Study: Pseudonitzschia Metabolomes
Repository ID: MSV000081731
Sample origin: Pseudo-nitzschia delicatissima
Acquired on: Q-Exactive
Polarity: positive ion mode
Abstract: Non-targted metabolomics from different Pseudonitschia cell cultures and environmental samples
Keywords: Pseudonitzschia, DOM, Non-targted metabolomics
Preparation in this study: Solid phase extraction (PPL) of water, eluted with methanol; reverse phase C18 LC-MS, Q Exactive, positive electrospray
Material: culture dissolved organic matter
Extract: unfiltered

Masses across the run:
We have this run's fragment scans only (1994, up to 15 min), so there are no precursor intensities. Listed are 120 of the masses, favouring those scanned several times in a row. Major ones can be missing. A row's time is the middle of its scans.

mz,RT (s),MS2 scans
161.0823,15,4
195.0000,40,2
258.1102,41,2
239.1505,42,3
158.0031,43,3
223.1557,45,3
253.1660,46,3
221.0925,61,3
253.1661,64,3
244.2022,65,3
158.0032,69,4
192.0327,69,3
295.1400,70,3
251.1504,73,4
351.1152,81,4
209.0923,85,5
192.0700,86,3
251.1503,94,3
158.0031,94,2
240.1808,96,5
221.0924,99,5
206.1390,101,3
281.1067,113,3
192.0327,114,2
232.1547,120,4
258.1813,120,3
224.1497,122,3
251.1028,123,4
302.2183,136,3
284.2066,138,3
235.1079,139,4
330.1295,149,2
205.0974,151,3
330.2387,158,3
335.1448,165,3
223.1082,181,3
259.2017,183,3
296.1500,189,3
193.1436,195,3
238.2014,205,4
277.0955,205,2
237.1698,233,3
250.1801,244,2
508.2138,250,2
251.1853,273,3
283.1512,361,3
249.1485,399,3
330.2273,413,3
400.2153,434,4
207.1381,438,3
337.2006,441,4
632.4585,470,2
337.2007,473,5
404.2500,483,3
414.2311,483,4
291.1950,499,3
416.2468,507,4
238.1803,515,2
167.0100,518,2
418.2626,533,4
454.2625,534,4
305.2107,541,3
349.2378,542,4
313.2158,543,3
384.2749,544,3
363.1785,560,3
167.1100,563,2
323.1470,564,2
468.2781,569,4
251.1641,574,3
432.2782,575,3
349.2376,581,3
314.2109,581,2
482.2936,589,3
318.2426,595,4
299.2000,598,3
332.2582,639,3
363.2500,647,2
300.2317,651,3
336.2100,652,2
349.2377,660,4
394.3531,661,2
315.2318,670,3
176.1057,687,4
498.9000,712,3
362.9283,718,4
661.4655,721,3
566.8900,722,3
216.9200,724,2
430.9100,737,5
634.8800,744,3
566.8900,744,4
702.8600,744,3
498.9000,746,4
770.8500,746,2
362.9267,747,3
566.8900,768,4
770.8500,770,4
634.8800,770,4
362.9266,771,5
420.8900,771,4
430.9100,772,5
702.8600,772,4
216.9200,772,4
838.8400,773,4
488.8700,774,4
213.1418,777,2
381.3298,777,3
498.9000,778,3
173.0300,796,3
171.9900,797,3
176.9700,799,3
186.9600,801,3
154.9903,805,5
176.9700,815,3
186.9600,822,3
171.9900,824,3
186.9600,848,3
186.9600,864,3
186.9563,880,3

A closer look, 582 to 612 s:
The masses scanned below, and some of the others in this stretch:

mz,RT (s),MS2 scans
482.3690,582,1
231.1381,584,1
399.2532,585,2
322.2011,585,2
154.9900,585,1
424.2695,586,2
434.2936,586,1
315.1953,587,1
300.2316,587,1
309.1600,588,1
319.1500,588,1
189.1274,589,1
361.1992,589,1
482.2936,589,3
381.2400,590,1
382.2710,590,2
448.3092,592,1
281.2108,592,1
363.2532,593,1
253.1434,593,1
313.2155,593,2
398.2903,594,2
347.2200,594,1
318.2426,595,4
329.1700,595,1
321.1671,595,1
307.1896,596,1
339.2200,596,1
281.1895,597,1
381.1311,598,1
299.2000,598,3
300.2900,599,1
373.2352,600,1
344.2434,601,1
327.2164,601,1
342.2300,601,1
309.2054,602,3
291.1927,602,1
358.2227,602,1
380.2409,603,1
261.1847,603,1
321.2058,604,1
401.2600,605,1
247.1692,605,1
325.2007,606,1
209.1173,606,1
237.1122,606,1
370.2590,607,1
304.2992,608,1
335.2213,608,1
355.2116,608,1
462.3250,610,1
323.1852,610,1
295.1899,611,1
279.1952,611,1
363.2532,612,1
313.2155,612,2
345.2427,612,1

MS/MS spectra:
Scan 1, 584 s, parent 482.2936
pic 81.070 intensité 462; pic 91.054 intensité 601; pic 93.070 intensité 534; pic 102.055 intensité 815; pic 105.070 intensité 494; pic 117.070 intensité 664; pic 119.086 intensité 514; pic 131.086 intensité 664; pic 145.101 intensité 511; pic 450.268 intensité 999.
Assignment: Likely formula C26H43NO5S ([M+H]+, ion C26H44NO5S+).
Annotated peaks:
450.268 C25H40NO4S+
145.101 C11H13+
131.086 C10H11+
119.086 C9H11+
117.070 C9H9+
105.070 C8H9+
102.055 C4H8NO2+
93.070 C7H9+
91.054 C7H7+
81.070 C6H9+

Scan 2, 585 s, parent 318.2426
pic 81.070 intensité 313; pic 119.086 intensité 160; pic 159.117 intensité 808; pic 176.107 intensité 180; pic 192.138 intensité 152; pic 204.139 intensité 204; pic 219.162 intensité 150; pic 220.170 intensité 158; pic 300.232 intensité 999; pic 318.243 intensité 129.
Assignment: Likely formula C20H31NO2 ([M+H]+, ion C20H32NO2+).
Annotated peaks:
318.243 precursor
300.232 C20H30NO+
220.170 C14H22NO+
219.162 C14H21NO+•
204.139 C13H18NO+
192.138 C12H18NO+
176.107 C11H14NO+
159.117 C12H15+
119.086 C9H11+
81.070 C6H9+

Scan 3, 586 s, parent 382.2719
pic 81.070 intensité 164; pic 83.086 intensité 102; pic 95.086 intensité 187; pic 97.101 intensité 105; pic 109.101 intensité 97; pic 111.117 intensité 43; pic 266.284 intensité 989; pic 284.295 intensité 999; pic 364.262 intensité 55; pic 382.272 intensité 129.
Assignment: C18H40NO5P, [M+H]+: SPBP 18:0;O2 or an isomer (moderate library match).
Annotated peaks:
382.272 precursor
364.262 C18H39NO4P+
284.295 C18H38NO+
95.086 C7H11+
81.070 C6H9+

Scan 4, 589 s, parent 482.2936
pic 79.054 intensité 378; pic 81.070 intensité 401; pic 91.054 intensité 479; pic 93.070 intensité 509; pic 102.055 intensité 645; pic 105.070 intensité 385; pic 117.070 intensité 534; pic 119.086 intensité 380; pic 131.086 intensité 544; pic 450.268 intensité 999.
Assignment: Likely formula C26H43NO5S ([M+H]+, ion C26H44NO5S+).
Annotated peaks:
450.268 C25H40NO4S+
131.086 C10H11+
119.086 C9H11+
117.070 C9H9+
105.070 C8H9+
102.055 C4H8NO2+
93.070 C7H9+
91.054 C7H7+
81.070 C6H9+
79.054 C6H7+

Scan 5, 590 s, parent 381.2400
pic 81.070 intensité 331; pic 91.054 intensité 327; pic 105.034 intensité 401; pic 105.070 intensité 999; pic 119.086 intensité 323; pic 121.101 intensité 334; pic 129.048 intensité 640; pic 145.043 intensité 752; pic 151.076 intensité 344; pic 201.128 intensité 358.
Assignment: The ion is C23H34NaO3+. Another ion of the same compound would help confirm this.
Annotated peaks:
201.128 C14H17O+
151.076 C9H11O2+
121.101 C9H13+
119.086 C9H11+
105.070 C8H9+
105.034 C7H5O+
91.054 C7H7+
81.070 C6H9+

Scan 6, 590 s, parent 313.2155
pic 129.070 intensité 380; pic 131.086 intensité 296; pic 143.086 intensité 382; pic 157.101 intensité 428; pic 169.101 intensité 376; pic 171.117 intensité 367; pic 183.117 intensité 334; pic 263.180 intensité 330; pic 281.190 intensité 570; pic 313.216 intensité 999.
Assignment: The ion is C21H29O2+.
Annotated peaks:
313.216 precursor
281.190 C20H25O+
263.180 C20H23+
183.117 C14H15+
171.117 C13H15+
169.101 C13H13+
157.101 C12H13+
143.086 C11H11+
131.086 C10H11+
129.070 C10H9+

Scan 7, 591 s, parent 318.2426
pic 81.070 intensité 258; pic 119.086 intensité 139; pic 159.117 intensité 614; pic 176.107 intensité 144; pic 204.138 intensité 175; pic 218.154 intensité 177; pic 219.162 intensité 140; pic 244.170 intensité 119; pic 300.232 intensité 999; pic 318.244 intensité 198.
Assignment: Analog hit: FA 18:3 | [M+H-H2O]+ | delta +57.0215 | +C2H3NO. Ion formula C20H32NO2+. The scaffold is a hypothesis.
Annotated peaks:
318.244 precursor
300.232 C20H30NO+
244.170 C16H22NO+
218.154 C14H20NO+
204.138 C13H18NO+
176.107 C11H14NO+
159.117 C12H15+
119.086 C9H11+
81.070 C6H9+

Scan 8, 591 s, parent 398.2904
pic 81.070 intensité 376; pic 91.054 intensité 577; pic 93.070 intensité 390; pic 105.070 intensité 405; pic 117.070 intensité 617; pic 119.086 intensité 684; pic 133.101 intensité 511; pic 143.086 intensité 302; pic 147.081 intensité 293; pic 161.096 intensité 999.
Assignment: Likely formula C22H36O5 ([M+NH4]+, ion C22H40NO5+).
Annotated peaks:
161.096 C11H13O+
147.081 C10H11O+
143.086 C11H11+
133.101 C10H13+
119.086 C9H11+
117.070 C9H9+
105.070 C8H9+
93.070 C7H9+
91.054 C7H7+
81.070 C6H9+

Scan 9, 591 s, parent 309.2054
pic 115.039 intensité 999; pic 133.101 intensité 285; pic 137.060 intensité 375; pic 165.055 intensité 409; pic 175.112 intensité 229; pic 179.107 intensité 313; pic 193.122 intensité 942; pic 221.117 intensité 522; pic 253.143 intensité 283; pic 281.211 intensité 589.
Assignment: The ion is C18H29O4+.
Annotated peaks:
281.211 C17H29O3+
253.143 C14H21O4+
221.117 C13H17O3+
193.122 C12H17O2+
179.107 C11H15O2+
175.112 C12H15O+
165.055 C9H9O3+
137.060 C8H9O2+
133.101 C10H13+
115.039 C5H7O3+

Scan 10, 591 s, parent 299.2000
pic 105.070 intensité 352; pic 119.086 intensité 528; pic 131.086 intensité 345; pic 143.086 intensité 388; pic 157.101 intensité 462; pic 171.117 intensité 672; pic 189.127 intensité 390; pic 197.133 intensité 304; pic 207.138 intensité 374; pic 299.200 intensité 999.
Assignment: The ion is C20H27O2+.
Annotated peaks:
299.200 precursor
207.138 C13H19O2+
197.133 C15H17+
189.127 C13H17O+
171.117 C13H15+
157.101 C12H13+
143.086 C11H11+
131.086 C10H11+
119.086 C9H11+
105.070 C8H9+

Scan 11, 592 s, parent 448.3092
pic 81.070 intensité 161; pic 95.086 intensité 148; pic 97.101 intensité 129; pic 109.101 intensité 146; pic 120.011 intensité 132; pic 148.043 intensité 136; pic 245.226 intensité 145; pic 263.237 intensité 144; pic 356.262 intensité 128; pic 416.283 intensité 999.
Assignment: Best ion formula, uncertain: C23H46NO5S+.
Annotated peaks:
416.283 C22H42NO4S+
356.262 C20H38NO2S+
263.237 C18H31O+
245.226 C18H29+
148.043 C5H10NO2S+
120.011 C3H6NO2S+
109.101 C8H13+
97.101 C7H13+
95.086 C7H11+
81.070 C6H9+

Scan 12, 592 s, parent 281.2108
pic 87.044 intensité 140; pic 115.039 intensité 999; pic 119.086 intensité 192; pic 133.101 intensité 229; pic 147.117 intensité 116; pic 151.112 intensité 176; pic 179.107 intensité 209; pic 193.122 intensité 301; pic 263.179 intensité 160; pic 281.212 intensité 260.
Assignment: The ion is C17H29O3+.
Annotated peaks:
281.212 precursor
193.122 C12H17O2+
179.107 C11H15O2+
151.112 C10H15O+
147.117 C11H15+
133.101 C10H13+
119.086 C9H11+
115.039 C5H7O3+
87.044 C4H7O2+

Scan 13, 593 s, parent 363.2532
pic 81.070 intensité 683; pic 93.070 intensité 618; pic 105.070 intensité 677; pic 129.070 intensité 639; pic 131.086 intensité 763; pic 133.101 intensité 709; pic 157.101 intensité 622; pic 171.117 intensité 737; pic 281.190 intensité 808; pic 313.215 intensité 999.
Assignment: Comes out with scan 8, and together they fit one molecule, C22H36O5, as [M+NH4]+ there and [M+H-H2O]+ here. The ion is then C22H35O4+.
Annotated peaks:
313.215 C21H29O2+
281.190 C20H25O+
171.117 C13H15+
157.101 C12H13+
133.101 C10H13+
131.086 C10H11+
129.070 C10H9+
105.070 C8H9+
93.070 C7H9+
81.070 C6H9+

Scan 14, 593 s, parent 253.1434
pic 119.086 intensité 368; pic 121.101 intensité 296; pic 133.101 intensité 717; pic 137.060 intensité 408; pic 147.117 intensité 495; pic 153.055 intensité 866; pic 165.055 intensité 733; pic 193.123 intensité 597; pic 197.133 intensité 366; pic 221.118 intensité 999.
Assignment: Likely formula C14H20O4 ([M+H]+, ion C14H21O4+).
Annotated peaks:
221.118 C13H17O3+
193.123 C12H17O2+
165.055 C9H9O3+
153.055 C8H9O3+
147.117 C11H15+
137.060 C8H9O2+
133.101 C10H13+
121.101 C9H13+
119.086 C9H11+

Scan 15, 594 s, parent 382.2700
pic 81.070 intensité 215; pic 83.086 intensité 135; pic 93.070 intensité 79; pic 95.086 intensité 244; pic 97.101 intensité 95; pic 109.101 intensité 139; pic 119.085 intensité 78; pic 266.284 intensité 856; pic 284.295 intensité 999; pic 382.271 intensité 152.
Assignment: Probably SPBP 18:0;O2, C18H40NO5P, as [M+H]+.
Annotated peaks:
382.271 precursor
284.295 C18H38NO+
119.085 C9H11+
109.101 C8H13+
97.101 C7H13+
95.086 C7H11+
93.070 C7H9+
83.086 C6H11+
81.070 C6H9+

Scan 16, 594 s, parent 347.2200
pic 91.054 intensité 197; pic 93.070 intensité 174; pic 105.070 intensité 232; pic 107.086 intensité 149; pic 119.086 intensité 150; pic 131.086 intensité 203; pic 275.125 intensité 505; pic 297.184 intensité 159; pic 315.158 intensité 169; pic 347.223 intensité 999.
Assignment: Ranked ion formulas (unconfirmed): C19H32NaO4+, score 0.18. Low-mass fragments fit 131.086 C10H11+, 119.086 C9H11+, 107.086 C8H11+, 105.070 C8H9+, 93.070 C7H9+, 91.054 C7H7+. Often a marker: 91.054 (benzyl or tropylium); isomers are possible.

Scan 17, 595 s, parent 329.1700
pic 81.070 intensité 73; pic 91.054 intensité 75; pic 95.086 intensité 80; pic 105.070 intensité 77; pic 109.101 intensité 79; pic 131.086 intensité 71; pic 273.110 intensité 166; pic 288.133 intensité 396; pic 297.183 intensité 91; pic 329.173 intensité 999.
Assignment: Low-mass fragments fit 131.086 C10H11+, 109.101 C8H13+, 105.070 C8H9+, 95.086 C7H11+, 91.054 C7H7+, 81.070 C6H9+. Often a marker: 91.054 (benzyl or tropylium); isomers are possible.

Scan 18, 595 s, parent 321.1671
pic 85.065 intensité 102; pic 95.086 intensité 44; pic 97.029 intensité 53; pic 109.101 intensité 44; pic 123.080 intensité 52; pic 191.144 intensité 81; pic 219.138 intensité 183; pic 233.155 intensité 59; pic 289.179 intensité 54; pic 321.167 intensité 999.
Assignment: Best ion formula, uncertain: C16H26NaO5+. Another ion of the same compound would help confirm this.
Annotated peaks:
321.167 precursor
233.155 C15H21O2+
219.138 C14H19O2+
191.144 C13H19O+
123.080 C8H11O+
109.101 C8H13+
97.029 C5H5O2+
95.086 C7H11+
85.065 C5H9O+

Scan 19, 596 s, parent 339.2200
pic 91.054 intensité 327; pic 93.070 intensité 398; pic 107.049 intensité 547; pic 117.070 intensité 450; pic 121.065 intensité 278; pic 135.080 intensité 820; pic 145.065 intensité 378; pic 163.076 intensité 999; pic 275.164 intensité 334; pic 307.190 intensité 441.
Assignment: Low-mass fragments fit 135.080 C9H11O+, 121.065 C8H9O+, 117.070 C9H9+, 107.049 C7H7O+, 93.070 C7H9+, 91.054 C7H7+. Often a marker: 91.054 (benzyl or tropylium); isomers are possible.

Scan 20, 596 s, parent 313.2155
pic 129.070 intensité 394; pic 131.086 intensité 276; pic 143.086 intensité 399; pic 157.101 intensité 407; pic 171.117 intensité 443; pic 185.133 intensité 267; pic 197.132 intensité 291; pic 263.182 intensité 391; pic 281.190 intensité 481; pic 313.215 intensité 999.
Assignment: The ion is C21H29O2+.
Annotated peaks:
313.215 precursor
281.190 C20H25O+
197.132 C15H17+
185.133 C14H17+
171.117 C13H15+
157.101 C12H13+
143.086 C11H11+
131.086 C10H11+
129.070 C10H9+

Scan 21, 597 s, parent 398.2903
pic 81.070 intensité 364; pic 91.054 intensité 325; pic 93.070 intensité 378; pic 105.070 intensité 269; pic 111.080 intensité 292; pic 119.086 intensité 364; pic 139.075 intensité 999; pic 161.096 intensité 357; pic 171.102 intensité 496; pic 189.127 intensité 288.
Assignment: The ion is C22H40NO5+.
Annotated peaks:
189.127 C13H17O+
171.102 C9H15O3+
161.096 C11H13O+
139.075 C8H11O2+
119.086 C9H11+
111.080 C7H11O+
105.070 C8H9+
93.070 C7H9+
91.054 C7H7+
81.070 C6H9+

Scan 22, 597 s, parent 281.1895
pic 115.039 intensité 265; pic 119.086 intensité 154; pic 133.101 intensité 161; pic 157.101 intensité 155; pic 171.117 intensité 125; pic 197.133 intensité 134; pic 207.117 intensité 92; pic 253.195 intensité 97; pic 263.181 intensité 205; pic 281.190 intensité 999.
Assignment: The ion is C20H25O+.
Annotated peaks:
281.190 precursor
263.181 C20H23+
253.195 C19H25+
207.117 C16H15+
197.133 C15H17+
171.117 C13H15+
157.101 C12H13+
133.101 C10H13+
119.086 C9H11+

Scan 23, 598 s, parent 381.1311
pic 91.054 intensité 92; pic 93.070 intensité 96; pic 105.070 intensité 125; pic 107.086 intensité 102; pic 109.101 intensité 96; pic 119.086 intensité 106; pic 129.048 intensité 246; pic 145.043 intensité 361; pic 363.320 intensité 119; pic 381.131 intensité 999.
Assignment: Best ion formula, uncertain: C20H22NaO6+. Another ion of the same compound would help confirm this.
Annotated peaks:
381.131 precursor
119.086 C9H11+
109.101 C8H13+
107.086 C8H11+
105.070 C8H9+
93.070 C7H9+
91.054 C7H7+

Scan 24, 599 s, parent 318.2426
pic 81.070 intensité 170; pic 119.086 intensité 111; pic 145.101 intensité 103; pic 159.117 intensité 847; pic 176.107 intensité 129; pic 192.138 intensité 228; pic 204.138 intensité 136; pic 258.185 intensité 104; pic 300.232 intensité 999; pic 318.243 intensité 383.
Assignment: Likely formula C20H31NO2 ([M+H]+, ion C20H32NO2+).
Annotated peaks:
318.243 precursor
300.232 C20H30NO+
258.185 C17H24NO+
204.138 C13H18NO+
192.138 C12H18NO+
176.107 C11H14NO+
159.117 C12H15+
145.101 C11H13+
119.086 C9H11+
81.070 C6H9+

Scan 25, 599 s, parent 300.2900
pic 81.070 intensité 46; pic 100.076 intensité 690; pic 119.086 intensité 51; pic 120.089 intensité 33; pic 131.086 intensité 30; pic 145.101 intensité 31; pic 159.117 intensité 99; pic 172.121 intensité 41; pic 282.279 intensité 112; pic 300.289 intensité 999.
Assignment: Likely formula C18H37NO2 ([M+H]+, ion C18H38NO2+).
Annotated peaks:
300.289 precursor
282.279 C18H36NO+
119.086 C9H11+
100.076 C5H10NO+
81.070 C6H9+

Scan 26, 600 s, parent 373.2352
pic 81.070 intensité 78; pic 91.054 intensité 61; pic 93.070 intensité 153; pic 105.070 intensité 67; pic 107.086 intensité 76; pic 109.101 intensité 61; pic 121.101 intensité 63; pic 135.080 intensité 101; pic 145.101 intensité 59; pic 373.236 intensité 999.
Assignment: Best ion formula, uncertain: C21H34NaO4+.
Annotated peaks:
373.236 precursor
145.101 C11H13+
135.080 C9H11O+
121.101 C9H13+
109.101 C8H13+
107.086 C8H11+
105.070 C8H9+
93.070 C7H9+
91.054 C7H7+
81.070 C6H9+

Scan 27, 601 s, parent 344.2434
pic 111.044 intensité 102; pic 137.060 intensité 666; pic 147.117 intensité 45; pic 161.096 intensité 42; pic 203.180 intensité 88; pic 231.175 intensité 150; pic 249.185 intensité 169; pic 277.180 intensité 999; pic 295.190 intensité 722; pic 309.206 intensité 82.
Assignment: Likely formula C18H30O5 ([M+NH4]+, ion C18H34NO5+).
Annotated peaks:
309.206 C18H29O4+
295.190 C17H27O4+
277.180 C17H25O3+
249.185 C16H25O2+
231.175 C16H23O+
203.180 C15H23+
161.096 C11H13O+
147.117 C11H15+
137.060 C8H9O2+
111.044 C6H7O2+
Ranked candidates for C18H30O5 [M+NH4]+:
0.21 11-(2-methoxy-3,4-dimethyl-5-oxofuran-2-yl)undecanoic acid, COC1(CCCCCCCCCCC(=O)O)OC(=O)C(C)=C1C
0.05 COC(=O)CCCCCCCCCCC1(O)OC(=O)C(C)=C1C
0.04 methyl 13-oxo-13-(2-oxooxolan-3-yl)tridecanoate, COC(=O)CCCCCCCCCCCC(=O)C1CCOC1=O
0.70 not listed

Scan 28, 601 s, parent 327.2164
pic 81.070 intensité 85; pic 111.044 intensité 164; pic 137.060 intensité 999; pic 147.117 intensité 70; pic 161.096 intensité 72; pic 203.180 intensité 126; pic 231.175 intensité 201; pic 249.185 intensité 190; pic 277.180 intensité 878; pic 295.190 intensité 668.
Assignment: Elutes with scan 27, and the two masses fit one molecule, C18H30O5, as [M+NH4]+ there and [M+H]+ here. The ion is then C18H31O5+.
Annotated peaks:
295.190 C17H27O4+
277.180 C17H25O3+
249.185 C16H25O2+
231.175 C16H23O+
203.180 C15H23+
161.096 C11H13O+
147.117 C11H15+
137.060 C8H9O2+
111.044 C6H7O2+
81.070 C6H9+

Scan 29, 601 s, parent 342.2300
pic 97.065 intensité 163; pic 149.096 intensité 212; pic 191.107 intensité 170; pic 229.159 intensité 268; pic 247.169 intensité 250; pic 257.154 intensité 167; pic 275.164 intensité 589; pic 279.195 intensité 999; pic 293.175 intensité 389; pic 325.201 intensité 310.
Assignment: Low-mass fragments fit 149.096 C10H13O+, 97.065 C6H9O+.

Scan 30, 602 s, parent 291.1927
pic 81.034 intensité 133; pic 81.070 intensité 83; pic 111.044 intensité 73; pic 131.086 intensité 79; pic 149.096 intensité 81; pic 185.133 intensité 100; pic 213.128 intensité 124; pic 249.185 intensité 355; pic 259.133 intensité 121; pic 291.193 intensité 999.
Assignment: Low-mass fragments fit 111.044 C6H7O2+, 81.070 C6H9+, 81.034 C5H5O+.

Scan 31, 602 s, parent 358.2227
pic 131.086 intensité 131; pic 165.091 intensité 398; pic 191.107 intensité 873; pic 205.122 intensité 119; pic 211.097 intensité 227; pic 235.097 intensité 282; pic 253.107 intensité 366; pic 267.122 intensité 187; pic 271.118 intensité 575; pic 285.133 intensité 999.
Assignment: Likely formula C18H28O6 ([M+NH4]+, ion C18H32NO6+).
Annotated peaks:
285.133 C14H21O6+
271.118 C13H19O6+
211.097 C11H15O4+
191.107 C12H15O2+
165.091 C10H13O2+
131.086 C10H11+

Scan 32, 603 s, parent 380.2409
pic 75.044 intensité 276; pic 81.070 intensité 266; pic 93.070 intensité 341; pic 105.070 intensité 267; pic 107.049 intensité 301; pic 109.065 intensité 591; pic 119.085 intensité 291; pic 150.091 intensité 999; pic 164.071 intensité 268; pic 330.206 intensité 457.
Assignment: Low-mass fragments fit 150.091 C9H12NO+, 119.085 C9H11+, 109.065 C7H9O+, 107.049 C7H7O+, 105.070 C8H9+, 93.070 C7H9+, 81.070 C6H9+, 75.044 C3H7O2+.

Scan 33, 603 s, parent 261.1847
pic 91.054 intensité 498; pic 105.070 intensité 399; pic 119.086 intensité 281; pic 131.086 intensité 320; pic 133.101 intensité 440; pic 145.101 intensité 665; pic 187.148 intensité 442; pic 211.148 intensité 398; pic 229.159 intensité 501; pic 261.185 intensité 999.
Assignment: The ion is C17H25O2+.
Annotated peaks:
261.185 precursor
229.159 C16H21O+
211.148 C16H19+
187.148 C14H19+
145.101 C11H13+
133.101 C10H13+
131.086 C10H11+
119.086 C9H11+
105.070 C8H9+
91.054 C7H7+

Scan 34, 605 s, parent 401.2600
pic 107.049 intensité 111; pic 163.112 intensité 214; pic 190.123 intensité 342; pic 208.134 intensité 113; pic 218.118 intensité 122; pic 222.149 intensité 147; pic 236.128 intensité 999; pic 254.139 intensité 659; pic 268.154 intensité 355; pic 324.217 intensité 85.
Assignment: Low-mass fragments fit 163.112 C11H15O+, 107.049 C7H7O+.

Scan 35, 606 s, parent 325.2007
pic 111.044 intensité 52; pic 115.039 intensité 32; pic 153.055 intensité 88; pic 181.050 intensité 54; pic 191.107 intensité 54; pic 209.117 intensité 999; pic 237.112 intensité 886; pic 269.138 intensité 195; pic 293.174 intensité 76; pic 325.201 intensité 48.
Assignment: Likely formula C18H28O5 ([M+H]+, ion C18H29O5+).
Annotated peaks:
325.201 precursor
293.174 C17H25O4+
269.138 C14H21O5+
237.112 C13H17O4+
209.117 C12H17O3+
191.107 C12H15O2+
181.050 C9H9O4+
153.055 C8H9O3+
111.044 C6H7O2+

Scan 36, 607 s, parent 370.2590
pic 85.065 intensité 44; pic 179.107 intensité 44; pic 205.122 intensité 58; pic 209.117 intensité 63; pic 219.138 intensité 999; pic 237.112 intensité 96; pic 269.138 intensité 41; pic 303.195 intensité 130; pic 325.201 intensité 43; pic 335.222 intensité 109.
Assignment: Likely formula C20H32O5 ([M+NH4]+, ion C20H36NO5+). Some main peaks are unassigned, so the spectrum may be mixed.

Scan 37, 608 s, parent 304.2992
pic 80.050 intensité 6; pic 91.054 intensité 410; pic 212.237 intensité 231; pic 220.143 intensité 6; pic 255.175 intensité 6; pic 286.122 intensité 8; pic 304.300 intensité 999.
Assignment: Likely formula C21H38N ([M]+, ion C21H38N+). Class: Benzene and substituted derivatives.
Annotated peaks:
304.300 precursor
212.237 C14H30N+
91.054 C7H7+

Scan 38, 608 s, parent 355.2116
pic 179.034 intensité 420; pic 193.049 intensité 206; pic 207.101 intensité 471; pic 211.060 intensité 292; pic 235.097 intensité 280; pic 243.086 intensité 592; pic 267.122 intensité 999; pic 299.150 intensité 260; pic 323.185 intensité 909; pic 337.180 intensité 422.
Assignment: Best ion formula, uncertain: C19H31O6+.
Annotated peaks:
323.185 C18H27O5+
299.150 C15H23O6+
267.122 C14H19O5+
243.086 C11H15O6+
211.060 C10H11O5+
207.101 C12H15O3+
193.049 C10H9O4+
179.034 C9H7O4+

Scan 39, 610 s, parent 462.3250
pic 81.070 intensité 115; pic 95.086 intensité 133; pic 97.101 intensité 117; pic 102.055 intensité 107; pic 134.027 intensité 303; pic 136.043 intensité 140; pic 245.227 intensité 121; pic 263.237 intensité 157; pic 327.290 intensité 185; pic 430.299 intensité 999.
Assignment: Likely formula C24H47NO5S ([M+H]+, ion C24H48NO5S+).
Annotated peaks:
430.299 C23H44NO4S+
327.290 C20H39O3+
263.237 C18H31O+
245.227 C18H29+
136.043 C4H10NO2S+
134.027 C4H8NO2S+
102.055 C4H8NO2+
97.101 C7H13+
95.086 C7H11+
81.070 C6H9+

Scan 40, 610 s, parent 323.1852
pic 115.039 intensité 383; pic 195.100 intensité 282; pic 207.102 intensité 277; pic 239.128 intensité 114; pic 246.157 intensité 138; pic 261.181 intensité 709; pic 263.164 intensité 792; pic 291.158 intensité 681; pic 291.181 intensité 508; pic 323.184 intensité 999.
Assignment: Best ion formula, uncertain: C18H27O5+.

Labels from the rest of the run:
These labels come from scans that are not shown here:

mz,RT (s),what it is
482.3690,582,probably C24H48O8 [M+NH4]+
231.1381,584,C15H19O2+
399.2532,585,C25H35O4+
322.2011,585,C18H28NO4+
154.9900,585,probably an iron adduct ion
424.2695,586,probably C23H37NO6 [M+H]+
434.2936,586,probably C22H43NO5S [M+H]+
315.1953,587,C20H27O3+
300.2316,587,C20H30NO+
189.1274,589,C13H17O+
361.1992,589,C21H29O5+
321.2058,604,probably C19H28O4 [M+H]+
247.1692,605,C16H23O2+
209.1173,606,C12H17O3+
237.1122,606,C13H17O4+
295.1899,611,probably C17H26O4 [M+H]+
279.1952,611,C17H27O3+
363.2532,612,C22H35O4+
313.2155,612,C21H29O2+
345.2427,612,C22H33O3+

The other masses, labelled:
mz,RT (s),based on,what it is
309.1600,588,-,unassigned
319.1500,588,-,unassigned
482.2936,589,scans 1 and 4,probably C26H43NO5S [M+H]+
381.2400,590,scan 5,probably C23H34NaO3+
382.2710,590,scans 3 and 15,"likely SPBP 18:0;O2, C18H40NO5P [M+H]+"
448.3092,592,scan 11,tentatively C23H46NO5S+
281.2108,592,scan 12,C17H29O3+
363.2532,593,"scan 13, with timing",probably [M+H-H2O]+ of the molecule that gives 398.2903 (C22H36O5)
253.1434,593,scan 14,probably C14H20O4 [M+H]+
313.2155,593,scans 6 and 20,C21H29O2+
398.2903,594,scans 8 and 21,probably C22H36O5 [M+NH4]+
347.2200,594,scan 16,unassigned
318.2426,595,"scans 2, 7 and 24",probably C20H31NO2 [M+H]+
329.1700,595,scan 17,unassigned
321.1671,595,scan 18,tentatively C16H26NaO5+
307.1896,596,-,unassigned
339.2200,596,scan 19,unassigned
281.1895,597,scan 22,C20H25O+
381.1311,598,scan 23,tentatively C20H22NaO6+
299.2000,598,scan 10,C20H27O2+
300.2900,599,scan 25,probably C18H37NO2 [M+H]+
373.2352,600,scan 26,tentatively C21H34NaO4+
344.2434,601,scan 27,probably C18H30O5 [M+NH4]+
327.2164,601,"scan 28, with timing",probably [M+H]+ of the molecule that gives 344.2434 (C18H30O5)
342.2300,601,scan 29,unassigned
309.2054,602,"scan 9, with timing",probably [M+H-H2O]+ of the molecule that gives 344.2434 (C18H30O5)
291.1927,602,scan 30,unassigned
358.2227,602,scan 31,probably C18H28O6 [M+NH4]+
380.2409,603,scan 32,unassigned
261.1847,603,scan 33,C17H25O2+
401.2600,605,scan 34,unassigned
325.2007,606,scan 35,probably C18H28O5 [M+H]+
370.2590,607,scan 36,probably C20H32O5 [M+NH4]+ (the spectrum may be mixed)
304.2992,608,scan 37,probably C21H38N [M]+
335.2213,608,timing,probably [M+H-H2O]+ of the molecule that gives 370.2590 (C20H32O5)
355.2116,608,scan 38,tentatively C19H31O6+
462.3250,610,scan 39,probably C24H47NO5S [M+H]+
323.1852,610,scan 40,tentatively C18H27O5+

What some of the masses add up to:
- At 594 s, 2 masses probably come from one molecule, C22H36O5: 398.2903 [M+NH4]+ and 363.2532 [M+H-H2O]+.
- At 601 s, 3 masses probably come from one molecule, C18H30O5: 344.2434 [M+NH4]+, 327.2164 [M+H]+ and 309.2054 [M+H-H2O]+.
- At 607 s, 2 masses probably come from one molecule, C20H32O5: 370.2590 [M+NH4]+ and 335.2213 [M+H-H2O]+.